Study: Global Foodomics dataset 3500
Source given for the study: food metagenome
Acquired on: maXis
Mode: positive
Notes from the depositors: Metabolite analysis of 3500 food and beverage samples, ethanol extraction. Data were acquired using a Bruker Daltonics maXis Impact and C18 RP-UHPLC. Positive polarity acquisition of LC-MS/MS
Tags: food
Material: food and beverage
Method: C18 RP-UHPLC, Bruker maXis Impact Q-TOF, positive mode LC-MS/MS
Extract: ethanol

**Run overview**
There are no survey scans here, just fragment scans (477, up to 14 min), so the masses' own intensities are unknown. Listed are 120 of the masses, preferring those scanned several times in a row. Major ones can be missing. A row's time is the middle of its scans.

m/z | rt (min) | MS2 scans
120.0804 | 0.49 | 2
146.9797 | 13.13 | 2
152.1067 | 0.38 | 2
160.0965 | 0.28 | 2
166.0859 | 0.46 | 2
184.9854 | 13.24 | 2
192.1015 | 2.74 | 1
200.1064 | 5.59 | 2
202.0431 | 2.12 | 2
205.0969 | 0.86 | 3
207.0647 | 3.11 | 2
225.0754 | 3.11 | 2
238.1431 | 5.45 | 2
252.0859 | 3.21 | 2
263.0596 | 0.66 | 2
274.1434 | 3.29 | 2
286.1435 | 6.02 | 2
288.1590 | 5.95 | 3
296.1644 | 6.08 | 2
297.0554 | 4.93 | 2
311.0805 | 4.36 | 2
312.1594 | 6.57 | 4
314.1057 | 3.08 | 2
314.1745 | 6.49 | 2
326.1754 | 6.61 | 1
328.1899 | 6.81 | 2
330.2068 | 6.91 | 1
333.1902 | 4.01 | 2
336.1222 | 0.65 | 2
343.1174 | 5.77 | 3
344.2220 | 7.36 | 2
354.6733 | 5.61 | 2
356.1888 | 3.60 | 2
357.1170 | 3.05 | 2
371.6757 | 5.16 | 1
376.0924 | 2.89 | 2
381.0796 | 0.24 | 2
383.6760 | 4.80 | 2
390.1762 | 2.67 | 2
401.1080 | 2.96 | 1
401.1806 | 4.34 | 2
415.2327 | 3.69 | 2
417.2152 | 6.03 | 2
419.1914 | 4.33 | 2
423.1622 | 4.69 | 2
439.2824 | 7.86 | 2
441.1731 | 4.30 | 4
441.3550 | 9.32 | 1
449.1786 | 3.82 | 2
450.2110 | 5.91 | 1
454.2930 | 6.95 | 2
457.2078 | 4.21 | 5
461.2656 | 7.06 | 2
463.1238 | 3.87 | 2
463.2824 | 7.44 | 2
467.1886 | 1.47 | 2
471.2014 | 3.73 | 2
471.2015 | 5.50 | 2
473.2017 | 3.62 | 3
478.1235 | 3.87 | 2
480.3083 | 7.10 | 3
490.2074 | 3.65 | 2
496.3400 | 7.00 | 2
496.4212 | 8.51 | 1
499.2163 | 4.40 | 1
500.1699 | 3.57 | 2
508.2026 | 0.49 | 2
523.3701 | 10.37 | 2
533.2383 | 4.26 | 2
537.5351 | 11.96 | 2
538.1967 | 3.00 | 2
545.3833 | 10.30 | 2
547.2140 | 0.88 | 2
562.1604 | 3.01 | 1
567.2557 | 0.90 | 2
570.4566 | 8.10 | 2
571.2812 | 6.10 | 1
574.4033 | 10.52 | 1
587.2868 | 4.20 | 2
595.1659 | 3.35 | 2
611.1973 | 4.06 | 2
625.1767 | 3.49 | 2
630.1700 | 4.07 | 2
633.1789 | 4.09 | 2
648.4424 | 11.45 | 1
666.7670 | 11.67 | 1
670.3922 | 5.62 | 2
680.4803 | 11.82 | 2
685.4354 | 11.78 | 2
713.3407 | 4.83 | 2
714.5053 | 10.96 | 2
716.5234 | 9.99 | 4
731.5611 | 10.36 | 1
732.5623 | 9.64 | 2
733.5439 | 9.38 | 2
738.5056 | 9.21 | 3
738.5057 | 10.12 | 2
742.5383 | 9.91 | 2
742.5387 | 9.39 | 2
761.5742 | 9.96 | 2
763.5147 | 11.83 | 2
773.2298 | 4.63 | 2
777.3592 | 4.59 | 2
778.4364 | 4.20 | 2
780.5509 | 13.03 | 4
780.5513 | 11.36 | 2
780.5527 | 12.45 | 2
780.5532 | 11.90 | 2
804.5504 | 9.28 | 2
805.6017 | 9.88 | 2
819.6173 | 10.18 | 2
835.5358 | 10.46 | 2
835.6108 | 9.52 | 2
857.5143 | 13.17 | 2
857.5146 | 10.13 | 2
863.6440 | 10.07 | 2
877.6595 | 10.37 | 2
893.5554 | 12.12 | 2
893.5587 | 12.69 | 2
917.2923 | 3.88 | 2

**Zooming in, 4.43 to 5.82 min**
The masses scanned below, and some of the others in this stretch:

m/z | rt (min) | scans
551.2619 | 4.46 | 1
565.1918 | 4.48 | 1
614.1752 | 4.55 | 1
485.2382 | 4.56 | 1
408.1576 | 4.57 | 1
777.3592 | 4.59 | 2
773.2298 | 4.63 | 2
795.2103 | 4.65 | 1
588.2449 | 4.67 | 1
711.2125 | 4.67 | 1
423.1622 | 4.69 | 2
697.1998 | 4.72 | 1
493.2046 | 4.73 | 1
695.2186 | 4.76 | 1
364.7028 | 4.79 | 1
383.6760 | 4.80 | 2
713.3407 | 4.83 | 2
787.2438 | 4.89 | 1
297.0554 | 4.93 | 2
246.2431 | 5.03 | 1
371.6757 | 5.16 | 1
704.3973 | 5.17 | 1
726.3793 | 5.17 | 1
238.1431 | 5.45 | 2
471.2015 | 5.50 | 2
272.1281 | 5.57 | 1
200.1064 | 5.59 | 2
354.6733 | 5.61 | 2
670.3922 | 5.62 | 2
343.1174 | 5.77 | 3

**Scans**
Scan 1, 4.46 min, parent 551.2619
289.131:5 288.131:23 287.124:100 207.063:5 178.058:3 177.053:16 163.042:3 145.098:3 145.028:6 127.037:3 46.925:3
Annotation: Ion formula probably C30H40NaO8+. (p = 0.87).
Peak assignments:
145.028 = C9H5O2+
207.063 = C9H12NaO4+
287.124 = C15H20NaO4+

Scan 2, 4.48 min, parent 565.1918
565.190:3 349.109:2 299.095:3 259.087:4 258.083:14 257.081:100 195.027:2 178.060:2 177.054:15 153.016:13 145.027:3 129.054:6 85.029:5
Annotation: Tentatively CC1OC(OCC2OC(Oc3cc(O)c4c(c3)OC(c3ccccc3)CC4=O)C(O)C(O)C2O)C(O)C(O)C1O or a related isomer (C27H32O13, [M+H]+). (p = 0.52). Likely class: Flavonoids.
Peak assignments:
85.029 = C4H5O2+
129.054 = C6H9O3+
177.054 = C10H9O3+
257.081 = C15H13O4+
565.190 = C27H33O13+ (precursor)
Chance of each structure for C27H32O13 [M+H]+:
CC1OC(OCC2OC(Oc3cc(O)c4c(c3)OC(c3ccccc3)CC4=O)C(O)C(O)C2O)C(O)C(O)C1O: 0.24
Pinocembrin 7-rhamnosylglucoside, CC1OC(OC2C(Oc3cc(O)c4c(c3)OC(c3ccccc3)CC4=O)OC(CO)C(O)C2O)C(O)C(O)C1O: 0.17
CC1OC(OC2C(O)C(CO)OC(Oc3cc(O)c4c(c3)OC(c3ccccc3)CC4=O)C2O)C(O)C(O)C1O: 0.04
something else: 0.55

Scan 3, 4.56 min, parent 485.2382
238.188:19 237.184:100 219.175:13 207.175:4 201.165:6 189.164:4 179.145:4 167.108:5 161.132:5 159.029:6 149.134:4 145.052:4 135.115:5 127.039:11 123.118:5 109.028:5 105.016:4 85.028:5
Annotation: Ion formula probably C24H37O10+. A better scan would help confirm this. (p = 0.87).
Peak assignments:
85.028 = C4H5O2+
109.028 = C6H5O2+
127.039 = C6H7O3+
161.132 = C12H17+
189.164 = C14H21+
219.175 = C15H23O+
237.184 = C15H25O2+

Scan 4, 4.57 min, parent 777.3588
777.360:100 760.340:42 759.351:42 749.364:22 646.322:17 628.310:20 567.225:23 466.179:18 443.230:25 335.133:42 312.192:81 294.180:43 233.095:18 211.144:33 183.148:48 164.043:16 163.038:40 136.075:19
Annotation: Neutral losses: CO to 749.364. No formula scored well. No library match.

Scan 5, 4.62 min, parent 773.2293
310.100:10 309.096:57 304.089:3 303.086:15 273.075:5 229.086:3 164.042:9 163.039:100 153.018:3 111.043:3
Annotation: Tentatively COc1ccc(C2CC(=O)c3c(O)cc(OC4OC(COC5OC(C)C(O)C(O)C5O)C(O)C(OC(=O)C=Cc5ccc(O)c(O)c5)C4O)cc3O2)cc1O or a related isomer (C37H40O18, [M+H]+). (p = 0.51).
Peak assignments:
163.039 = C9H7O3+
273.075 = C15H13O5+
303.086 = C16H15O6+
309.096 = C15H17O7+

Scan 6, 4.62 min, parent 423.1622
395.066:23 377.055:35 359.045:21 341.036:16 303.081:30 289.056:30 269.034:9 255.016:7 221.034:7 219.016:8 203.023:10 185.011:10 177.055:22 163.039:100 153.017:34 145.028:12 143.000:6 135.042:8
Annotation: Ion C19H28NaO9+, likely [M+Na]+ of C19H28O9; structure open. A better scan would help confirm this. (p = 0.86).
Peak assignments:
135.042 = C6H8NaO2+
145.028 = C9H5O2+
163.039 = C9H7O3+
177.055 = C10H9O3+
289.056 = C11H13O9+ loss of C8H15Na

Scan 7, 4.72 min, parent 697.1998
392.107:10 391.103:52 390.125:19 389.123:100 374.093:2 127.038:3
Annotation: Tentatively COc1cc(-c2oc3c(OC)c(O)c(OC)c(OC)c3c(=O)c2OC2OC(COC(=O)CC(C)(O)CC(=O)O)C(O)C(O)C2O)ccc1O or a related isomer (C31H36O18, [M+H]+). (p = 0.51).
Peak assignments:
389.123 = C20H21O8+
391.103 = C19H19O9+
Chance of each structure for C31H36O18 [M+H]+:
COc1cc(-c2oc3c(OC)c(O)c(OC)c(OC)c3c(=O)c2OC2OC(COC(=O)CC(C)(O)CC(=O)O)C(O)C(O)C2O)ccc1O: 0.17
something else: 0.83

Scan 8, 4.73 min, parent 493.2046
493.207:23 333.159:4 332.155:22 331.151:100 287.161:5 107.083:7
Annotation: Composition C23H34NaO10+; not identified further. (p = 0.92).
Peak assignments:
287.161 = C16H24NaO3+
331.151 = C17H24NaO5+ loss of C6H10O5
493.207 = C23H34NaO10+ (precursor)

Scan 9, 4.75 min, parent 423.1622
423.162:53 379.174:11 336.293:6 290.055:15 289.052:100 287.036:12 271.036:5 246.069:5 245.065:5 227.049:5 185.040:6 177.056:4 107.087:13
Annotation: Ion C19H28NaO9+, likely [M+Na]+ of C19H28O9; structure open. (p = 0.93).
Peak assignments:
245.065 = C10H13O7+ loss of C9H15NaO2
287.036 = C9H12NaO9+ loss of C10H16
289.052 = C9H14NaO9+ loss of C10H14
379.174 = C18H28NaO7+ loss of CO2
423.162 = C19H28NaO9+ (precursor)

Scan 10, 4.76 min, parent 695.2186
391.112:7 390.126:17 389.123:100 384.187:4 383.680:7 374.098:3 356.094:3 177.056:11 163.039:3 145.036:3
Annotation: Ion formula probably C32H39O17+. (p = 0.58).
Peak assignments:
389.123 = C20H21O8+
Chance of each structure for C32H38O17 [M+H]+:
COc1ccc(-c2oc3cc(OC)c(OC)c(OC)c3c(=O)c2OC2OC(COC(=O)CC(C)(O)CC(=O)O)C(O)C(O)C2O)cc1OC: 0.07
COc1ccc(-c2oc3c(OC)c(OC)c(OC)c(OC)c3c(=O)c2OC2OC(COC(=O)CC(C)(O)CC(=O)O)C(O)C(O)C2O)cc1: 0.03
something else: 0.90

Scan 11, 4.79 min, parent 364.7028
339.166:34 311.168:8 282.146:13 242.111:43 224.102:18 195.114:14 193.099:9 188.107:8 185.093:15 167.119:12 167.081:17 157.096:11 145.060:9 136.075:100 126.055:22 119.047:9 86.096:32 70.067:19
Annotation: Fragments with one fitting formula: 145.060 C5H9N2O3+, 126.055 C6H8NO2+, 86.096 C5H12N+. Possible markers: 86.096 (leucine or isoleucine immonium). No formula scored well. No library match.

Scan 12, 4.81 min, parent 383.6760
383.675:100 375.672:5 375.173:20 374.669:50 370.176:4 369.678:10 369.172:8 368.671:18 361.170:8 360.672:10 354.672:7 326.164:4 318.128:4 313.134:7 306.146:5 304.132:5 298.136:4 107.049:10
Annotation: Fragments with one fitting formula: 107.049 C7H7O+. No formula scored well. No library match.

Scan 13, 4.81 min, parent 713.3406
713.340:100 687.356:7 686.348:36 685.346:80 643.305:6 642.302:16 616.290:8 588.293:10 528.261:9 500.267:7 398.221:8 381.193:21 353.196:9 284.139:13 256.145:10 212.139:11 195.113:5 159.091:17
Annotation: Ion C37H45N8O7+, likely [M+H]+ of C37H44N8O7; structure open. (p = 0.99). Likely class: Carboxylic acids and derivatives.
Peak assignments:
159.091 = C10H11N2+
195.113 = C10H15N2O2+
212.139 = C10H18N3O2+
256.145 = C15H18N3O+
284.139 = C16H18N3O2+
398.221 = C26H28N3O+
642.302 = C34H40N7O6+ loss of C3H5NO
685.346 = C36H45N8O6+ loss of CO
713.340 = C37H45N8O7+ (precursor)
Chance of each structure for C37H44N8O7 [M+H]+:
CC1NC(=O)CNC(=O)CNC(=O)C(Cc2ccccc2)NC(=O)C(Cc2c[nH]c3ccccc23)NC(=O)C2CCCN2C(=O)C2CCCN2C1=O (in silico): 0.21
something else: 0.79

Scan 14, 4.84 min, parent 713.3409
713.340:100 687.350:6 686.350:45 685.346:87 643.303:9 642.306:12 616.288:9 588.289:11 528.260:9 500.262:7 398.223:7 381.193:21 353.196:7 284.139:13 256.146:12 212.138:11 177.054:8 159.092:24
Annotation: Ion C37H45N8O7+, likely [M+H]+ of C37H44N8O7; structure open. (p = 0.98). Likely class: Carboxylic acids and derivatives.
Peak assignments:
159.092 = C10H11N2+
177.054 = C10H9O3+
256.146 = C17H20O2+•
284.139 = C16H18N3O2+
528.260 = C30H34N5O4+ loss of C7H11N3O3
588.289 = C31H38N7O5+ loss of C6H7NO2
616.288 = C32H38N7O6+ loss of C5H7NO
685.346 = C36H45N8O6+ loss of CO
713.340 = C37H45N8O7+ (precursor)
Chance of each structure for C37H44N8O7 [M+H]+:
CC1NC(=O)CNC(=O)CNC(=O)C(Cc2ccccc2)NC(=O)C(Cc2c[nH]c3ccccc23)NC(=O)C2CCCN2C(=O)C2CCCN2C1=O (in silico): 0.21
something else: 0.79

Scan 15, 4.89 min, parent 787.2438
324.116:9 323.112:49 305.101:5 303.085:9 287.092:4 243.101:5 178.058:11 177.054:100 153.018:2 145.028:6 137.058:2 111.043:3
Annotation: Composition C38H43O18+; not identified further. (p = 0.98).
Peak assignments:
145.028 = C9H5O2+
177.054 = C10H9O3+
243.101 = C15H15O3+
287.092 = C16H15O5+
303.085 = C16H15O6+
305.101 = C16H17O6+
323.112 = C16H19O7+

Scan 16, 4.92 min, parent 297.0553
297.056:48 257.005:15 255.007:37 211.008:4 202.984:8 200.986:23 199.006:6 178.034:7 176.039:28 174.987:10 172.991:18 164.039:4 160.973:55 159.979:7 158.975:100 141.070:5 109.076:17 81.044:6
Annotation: C14H14Cl2N2O, seen as [M+H]+. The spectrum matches imazalil, Clc1cc(Cl)ccc1C(Cn1ccnc1)OCC=C (MSI level 2).
Peak assignments:
81.044 = C4H5N2+ (piece *Cn1ccnc1)
109.076 = C6H9N2+ loss of C8H6Cl2O
141.070 = C11H9+ loss of C3H6Cl2N2O
158.975 = C7H5Cl2+ loss of C7H10N2O
172.991 = C8H7Cl2+ loss of C6H8N2O
176.039 = C11H9Cl+•
199.006 = C10H9Cl2+ loss of C4H6N2O
200.986 = C9H7Cl2O+ loss of C5H8N2
211.008 = C11H9Cl2+ loss of C3H6N2O
255.007 = C11H9Cl2N2O+ loss of C3H6
297.056 = C14H15Cl2N2O+ (precursor)

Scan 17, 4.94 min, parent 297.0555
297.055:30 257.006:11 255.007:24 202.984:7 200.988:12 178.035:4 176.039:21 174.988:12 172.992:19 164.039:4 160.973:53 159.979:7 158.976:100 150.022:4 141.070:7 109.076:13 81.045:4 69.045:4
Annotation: imazalil, C14H14Cl2N2O, [M+H]+, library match (level 2). SMILES O(CC=C)C(Cn1ccnc1)c1ccc(Cl)cc1Cl.
Peak assignments:
81.045 = C4H5N2+ (piece *Cn1ccnc1)
109.076 = C6H9N2+ loss of C8H6Cl2O
141.070 = C11H9+ loss of C3H6Cl2N2O
158.976 = C7H5Cl2+ loss of C7H10N2O
172.992 = C8H7Cl2+ loss of C6H8N2O
176.039 = C11H9Cl+•
255.007 = C11H9Cl2N2O+ loss of C3H6
297.055 = C14H15Cl2N2O+ (precursor)

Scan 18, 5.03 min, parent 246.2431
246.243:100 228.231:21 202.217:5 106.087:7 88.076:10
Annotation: Composition C14H32NO2+; not identified further. (p = 1.00).
Peak assignments:
88.076 = C4H10NO+ loss of C10H22O
106.087 = C4H12NO2+ loss of C10H20
202.217 = C12H28NO+ loss of C2H4O
228.231 = C14H30NO+ loss of H2O
246.243 = C14H32NO2+ (precursor)
Chance of each structure:
2-[decyl(2-hydroxyethyl)amino]ethanol, CCCCCCCCCCN(CCO)CCO as [M+H]+: 0.16
Myristic acid, CCCCCCCCCCCCCC(=O)O as [M+NH4]+: 0.06
something else: 0.78

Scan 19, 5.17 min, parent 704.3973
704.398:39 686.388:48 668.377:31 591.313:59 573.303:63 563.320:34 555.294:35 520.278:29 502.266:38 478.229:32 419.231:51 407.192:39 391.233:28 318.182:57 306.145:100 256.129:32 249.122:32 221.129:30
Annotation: Ion C34H54N7O9+, likely [M+H]+ of C34H53N7O9; structure open. (p = 0.99).
Peak assignments:
221.129 = C12H17N2O2+
249.122 = C13H17N2O3+
407.192 = C19H27N4O6+
419.231 = C26H31N2O3+
478.229 = C22H32N5O7+
502.266 = C25H36N5O6+
520.278 = C25H38N5O7+ loss of C9H16N2O2
668.377 = C34H50N7O7+ loss of 2 H2O
686.388 = C34H52N7O8+ loss of H2O
704.398 = C34H54N7O9+ (precursor)

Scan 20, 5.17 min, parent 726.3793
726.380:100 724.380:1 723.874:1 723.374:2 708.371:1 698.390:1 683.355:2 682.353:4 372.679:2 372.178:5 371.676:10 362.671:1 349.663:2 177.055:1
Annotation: Appears at about the same time as scan 19, and together they fit one molecule, C34H53N7O9, as [M+H]+ there and [M+Na]+ here. So this ion is probably C34H53N7NaO9+.

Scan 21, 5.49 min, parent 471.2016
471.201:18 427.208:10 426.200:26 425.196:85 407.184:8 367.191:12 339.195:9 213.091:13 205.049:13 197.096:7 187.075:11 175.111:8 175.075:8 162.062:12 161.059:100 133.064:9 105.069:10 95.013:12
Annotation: Formula C26H30O8, ion [M+H]+. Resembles Limonin (CC1(C)OC2CC(=O)OCC23C1CC(=O)C1(C)C3CCC2(C)C(c3ccoc3)OC(=O)C3OC321) but not peak for peak; possibly an isomer.
Peak assignments:
95.013 = C5H3O2+
105.069 = C8H9+
133.064 = C9H9O+
161.059 = C10H9O2+
175.075 = C11H11O2+
187.075 = C12H11O2+
197.096 = C14H13O+
205.049 = C11H9O4+
213.091 = C14H13O2+
339.195 = C22H27O3+ loss of C4H4O5
367.191 = C23H27O4+ loss of C3H4O4
407.184 = C25H27O5+ loss of CH2O2 + H2O
425.196 = C25H29O6+ loss of CH2O2
427.208 = C25H31O6+ loss of CO2
471.201 = C26H31O8+ (precursor)

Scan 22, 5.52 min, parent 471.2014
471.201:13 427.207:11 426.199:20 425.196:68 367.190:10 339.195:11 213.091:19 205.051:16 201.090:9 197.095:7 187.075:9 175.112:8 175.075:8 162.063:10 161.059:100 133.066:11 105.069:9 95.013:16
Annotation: Formula C26H30O8, ion [M+H]+. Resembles Limonin (CC1(C)OC2CC(=O)OCC23C1CC(=O)C1(C)C3CCC2(C)C(c3ccoc3)OC(=O)C3OC321) but not peak for peak; possibly an isomer.
Peak assignments:
95.013 = C5H3O2+
105.069 = C8H9+
161.059 = C10H9O2+
175.075 = C11H11O2+
175.112 = C12H15O+
187.075 = C12H11O2+
197.095 = C14H13O+
213.091 = C14H13O2+
339.195 = C22H27O3+ loss of C4H4O5
367.190 = C23H27O4+ loss of C3H4O4
425.196 = C25H29O6+ loss of CH2O2
471.201 = C26H31O8+ (precursor)

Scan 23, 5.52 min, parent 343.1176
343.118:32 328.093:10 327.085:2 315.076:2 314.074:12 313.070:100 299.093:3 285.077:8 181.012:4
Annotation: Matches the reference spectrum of 6-Demethoxytangeretin. Formula C19H18O6, ion [M+H]+, structure COc1ccc(-c2cc(=O)c3c(OC)cc(OC)c(OC)c3o2)cc1.
Peak assignments:
181.012 = C8H5O5+ loss of C11H14O
313.070 = C17H13O6+ loss of C2H6
327.085 = C18H15O6+ loss of CH4
328.093 = C18H16O6+•
343.118 = C19H19O6+ (precursor)

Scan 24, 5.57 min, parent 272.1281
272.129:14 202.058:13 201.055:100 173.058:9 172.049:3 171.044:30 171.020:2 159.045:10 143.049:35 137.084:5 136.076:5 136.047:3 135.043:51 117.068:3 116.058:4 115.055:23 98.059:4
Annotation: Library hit: Piperyline; C16H17NO3; [M+H]+; O=C(C=CC=Cc1ccc2c(c1)OCO2)N1CCCC1.
Peak assignments:
98.059 = C5H8NO+ (piece *C(=O)N1CCCC1)
135.043 = C8H7O2+ loss of C8H11NO
143.049 = C10H7O+ loss of C6H11NO2
159.045 = C10H7O2+ loss of C6H11NO
171.044 = C11H7O2+ loss of C5H11NO
173.058 = C11H9O2+ (piece *C=CC=Cc1ccc2c(c1)OCO2)
201.055 = C12H9O3+ (piece *C(=O)C=CC=Cc1ccc2c(c1)OCO2)
272.129 = C16H18NO3+ (precursor)

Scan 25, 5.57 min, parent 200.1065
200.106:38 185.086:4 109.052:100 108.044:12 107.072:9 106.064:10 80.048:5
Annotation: Ion C13H14NO+, likely [M+H]+ of C13H13NO; structure open. (p = 1.00). Likely class: Benzene and substituted derivatives.
Peak assignments:
80.048 = C5H6N+ loss of C8H8O
106.064 = C7H8N+ loss of C6H6O
108.044 = C6H6NO+ loss of C7H8
109.052 = C6H7NO+•
200.106 = C13H14NO+ (precursor)

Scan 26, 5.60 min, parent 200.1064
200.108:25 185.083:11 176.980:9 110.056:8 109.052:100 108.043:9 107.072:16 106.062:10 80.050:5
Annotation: Tentatively 3-(4-methylanilino)phenol, Cc1ccc(Nc2cccc(O)c2)cc1 or a related isomer (C13H13NO, [M+H]+). (p = 0.51).
Peak assignments:
107.072 = C7H9N+•
109.052 = C6H7NO+•
185.083 = C12H11NO+•
200.108 = C13H14NO+ (precursor)

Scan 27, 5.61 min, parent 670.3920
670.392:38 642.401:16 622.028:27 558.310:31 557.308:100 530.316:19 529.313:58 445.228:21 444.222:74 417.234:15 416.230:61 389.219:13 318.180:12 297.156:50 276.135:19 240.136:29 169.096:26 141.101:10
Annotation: Ion C34H52N7O7+, likely [M+H]+ of C34H51N7O7; structure open. (p = 0.99).
Peak assignments:
141.101 = C7H13N2O+
169.096 = C6H11N5O+•
297.156 = C13H21N4O4+
318.180 = C17H24N3O3+
444.222 = C22H30N5O5+
670.392 = C34H52N7O7+ (precursor)

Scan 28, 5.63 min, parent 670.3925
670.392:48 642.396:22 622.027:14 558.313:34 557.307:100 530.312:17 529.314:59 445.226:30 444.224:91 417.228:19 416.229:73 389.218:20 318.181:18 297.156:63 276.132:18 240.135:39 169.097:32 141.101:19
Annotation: Ion C34H52N7O7+, likely [M+H]+ of C34H51N7O7; structure open. (p = 0.99).
Peak assignments:
141.101 = C7H13N2O+
169.097 = C8H13N2O2+
297.156 = C13H21N4O4+
318.181 = C17H24N3O3+
389.218 = C20H29N4O4+
416.229 = C21H30N5O4+
444.224 = C22H30N5O5+
557.307 = C28H41N6O6+ loss of C6H11NO
642.396 = C33H52N7O6+ loss of CO
670.392 = C34H52N7O7+ (precursor)

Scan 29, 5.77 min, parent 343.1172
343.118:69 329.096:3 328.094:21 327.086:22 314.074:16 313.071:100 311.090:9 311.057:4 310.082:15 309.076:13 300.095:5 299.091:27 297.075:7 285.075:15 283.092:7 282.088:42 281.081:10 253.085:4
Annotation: Neutral formula C19H18O6 ([M+H]+); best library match Scutellarein tetramethyl ether, SMILES COc1ccc(-c2cc(=O)c3c(OC)c(OC)c(OC)cc3o2)cc1.
Peak assignments:
253.085 = C16H13O3+ loss of C3H6O3
281.081 = C17H13O4+ loss of C2H6O2
282.088 = C17H14O4+•
285.075 = C16H13O5+ loss of C3H6O
297.075 = C17H13O5+ loss of C2H6O
299.091 = C17H15O5+ loss of C2H4O
309.076 = C18H13O5+
310.082 = C18H14O5+•
311.090 = C18H15O5+ loss of CH4O
313.071 = C17H13O6+ loss of C2H6
327.086 = C18H15O6+ loss of CH4
328.094 = C18H16O6+•
343.118 = C19H19O6+ (precursor)

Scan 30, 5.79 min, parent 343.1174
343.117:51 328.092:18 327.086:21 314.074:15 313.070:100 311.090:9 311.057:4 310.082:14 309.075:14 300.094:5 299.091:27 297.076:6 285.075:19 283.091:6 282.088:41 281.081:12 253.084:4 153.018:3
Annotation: Level 2: Scutellarein tetramethyl ether | C19H18O6 | [M+H]+ | COc1ccc(-c2cc(=O)c3c(OC)c(OC)c(OC)cc3o2)cc1.
Peak assignments:
153.018 = C7H5O4+ loss of C12H14O2
253.084 = C16H13O3+ loss of C3H6O3
281.081 = C17H13O4+ loss of C2H6O2
282.088 = C17H14O4+•
285.075 = C16H13O5+ loss of C3H6O
297.076 = C17H13O5+ loss of C2H6O
299.091 = C17H15O5+ loss of C2H4O
309.075 = C18H13O5+
310.082 = C18H14O5+•
311.090 = C18H15O5+ loss of CH4O
313.070 = C17H13O6+ loss of C2H6
327.086 = C18H15O6+ loss of CH4
328.092 = C18H16O6+•
343.117 = C19H19O6+ (precursor)

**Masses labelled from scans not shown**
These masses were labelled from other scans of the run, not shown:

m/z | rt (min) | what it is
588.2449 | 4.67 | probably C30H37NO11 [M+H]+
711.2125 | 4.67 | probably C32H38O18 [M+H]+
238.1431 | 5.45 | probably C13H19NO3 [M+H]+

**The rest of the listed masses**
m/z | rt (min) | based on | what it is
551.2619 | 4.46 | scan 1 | tentatively C30H40NaO8+
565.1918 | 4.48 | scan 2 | tentatively CC1OC(OCC2OC(Oc3cc(O)c4c(c3)OC(c3ccccc3)CC4=O)C(O)C(O)C2O)C(O)C(O)C1O or an isomer, C27H32O13 [M+H]+
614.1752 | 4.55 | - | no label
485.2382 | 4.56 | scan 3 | tentatively C24H37O10+
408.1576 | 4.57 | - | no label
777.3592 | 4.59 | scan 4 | no label
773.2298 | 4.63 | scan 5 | tentatively COc1ccc(C2CC(=O)c3c(O)cc(OC4OC(COC5OC(C)C(O)C(O)C5O)C(O)C(OC(=O)C=Cc5ccc(O)c(O)c5)C4O)cc3O2)cc1O or an isomer, C37H40O18 [M+H]+
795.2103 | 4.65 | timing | probably [M+Na]+ of the molecule that gives 773.2298 (C37H40O18)
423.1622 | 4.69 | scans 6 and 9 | probably C19H28O9 [M+Na]+
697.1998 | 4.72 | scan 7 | tentatively COc1cc(-c2oc3c(OC)c(O)c(OC)c(OC)c3c(=O)c2OC2OC(COC(=O)CC(C)(O)CC(=O)O)C(O)C(O)C2O)ccc1O or an isomer, C31H36O18 [M+H]+
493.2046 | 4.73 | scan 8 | C23H34NaO10+
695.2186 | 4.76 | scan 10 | tentatively C32H39O17+
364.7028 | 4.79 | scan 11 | no label
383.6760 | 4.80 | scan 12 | no label
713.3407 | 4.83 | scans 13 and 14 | probably C37H44N8O7 [M+H]+
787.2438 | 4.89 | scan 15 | C38H43O18+
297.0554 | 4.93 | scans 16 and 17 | putatively imazalil, C14H14Cl2N2O [M+H]+
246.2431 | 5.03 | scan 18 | C14H32NO2+
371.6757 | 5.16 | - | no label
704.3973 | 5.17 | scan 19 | probably C34H53N7O9 [M+H]+
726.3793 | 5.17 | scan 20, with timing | probably [M+Na]+ of the molecule that gives 704.3973 (C34H53N7O9)
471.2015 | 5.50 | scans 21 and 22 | tentatively Limonin or an isomer, C26H30O8 [M+H]+
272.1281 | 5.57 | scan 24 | putatively Piperyline, C16H17NO3 [M+H]+
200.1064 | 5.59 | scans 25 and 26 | tentatively 3-(4-methylanilino)phenol or an isomer, C13H13NO [M+H]+
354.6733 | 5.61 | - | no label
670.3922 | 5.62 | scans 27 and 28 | probably C34H51N7O7 [M+H]+
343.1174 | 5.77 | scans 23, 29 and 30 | putatively 6-Demethoxytangeretin, C19H18O6 [M+H]+

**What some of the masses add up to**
- At 4.63 min, 2 masses probably come from one molecule, tentatively COc1ccc(C2CC(=O)c3c(O)cc(OC4OC(COC5OC(C)C(O)C(O)C5O)C(O)C(OC(=O)C=Cc5ccc(O)c(O)c5)C4O)cc3O2)cc1O or an isomer (C37H40O18): 773.2298 [M+H]+ and 795.2103 [M+Na]+.
- At 5.17 min, 2 masses probably come from one molecule, C34H53N7O9: 704.3973 [M+H]+ and 726.3793 [M+Na]+.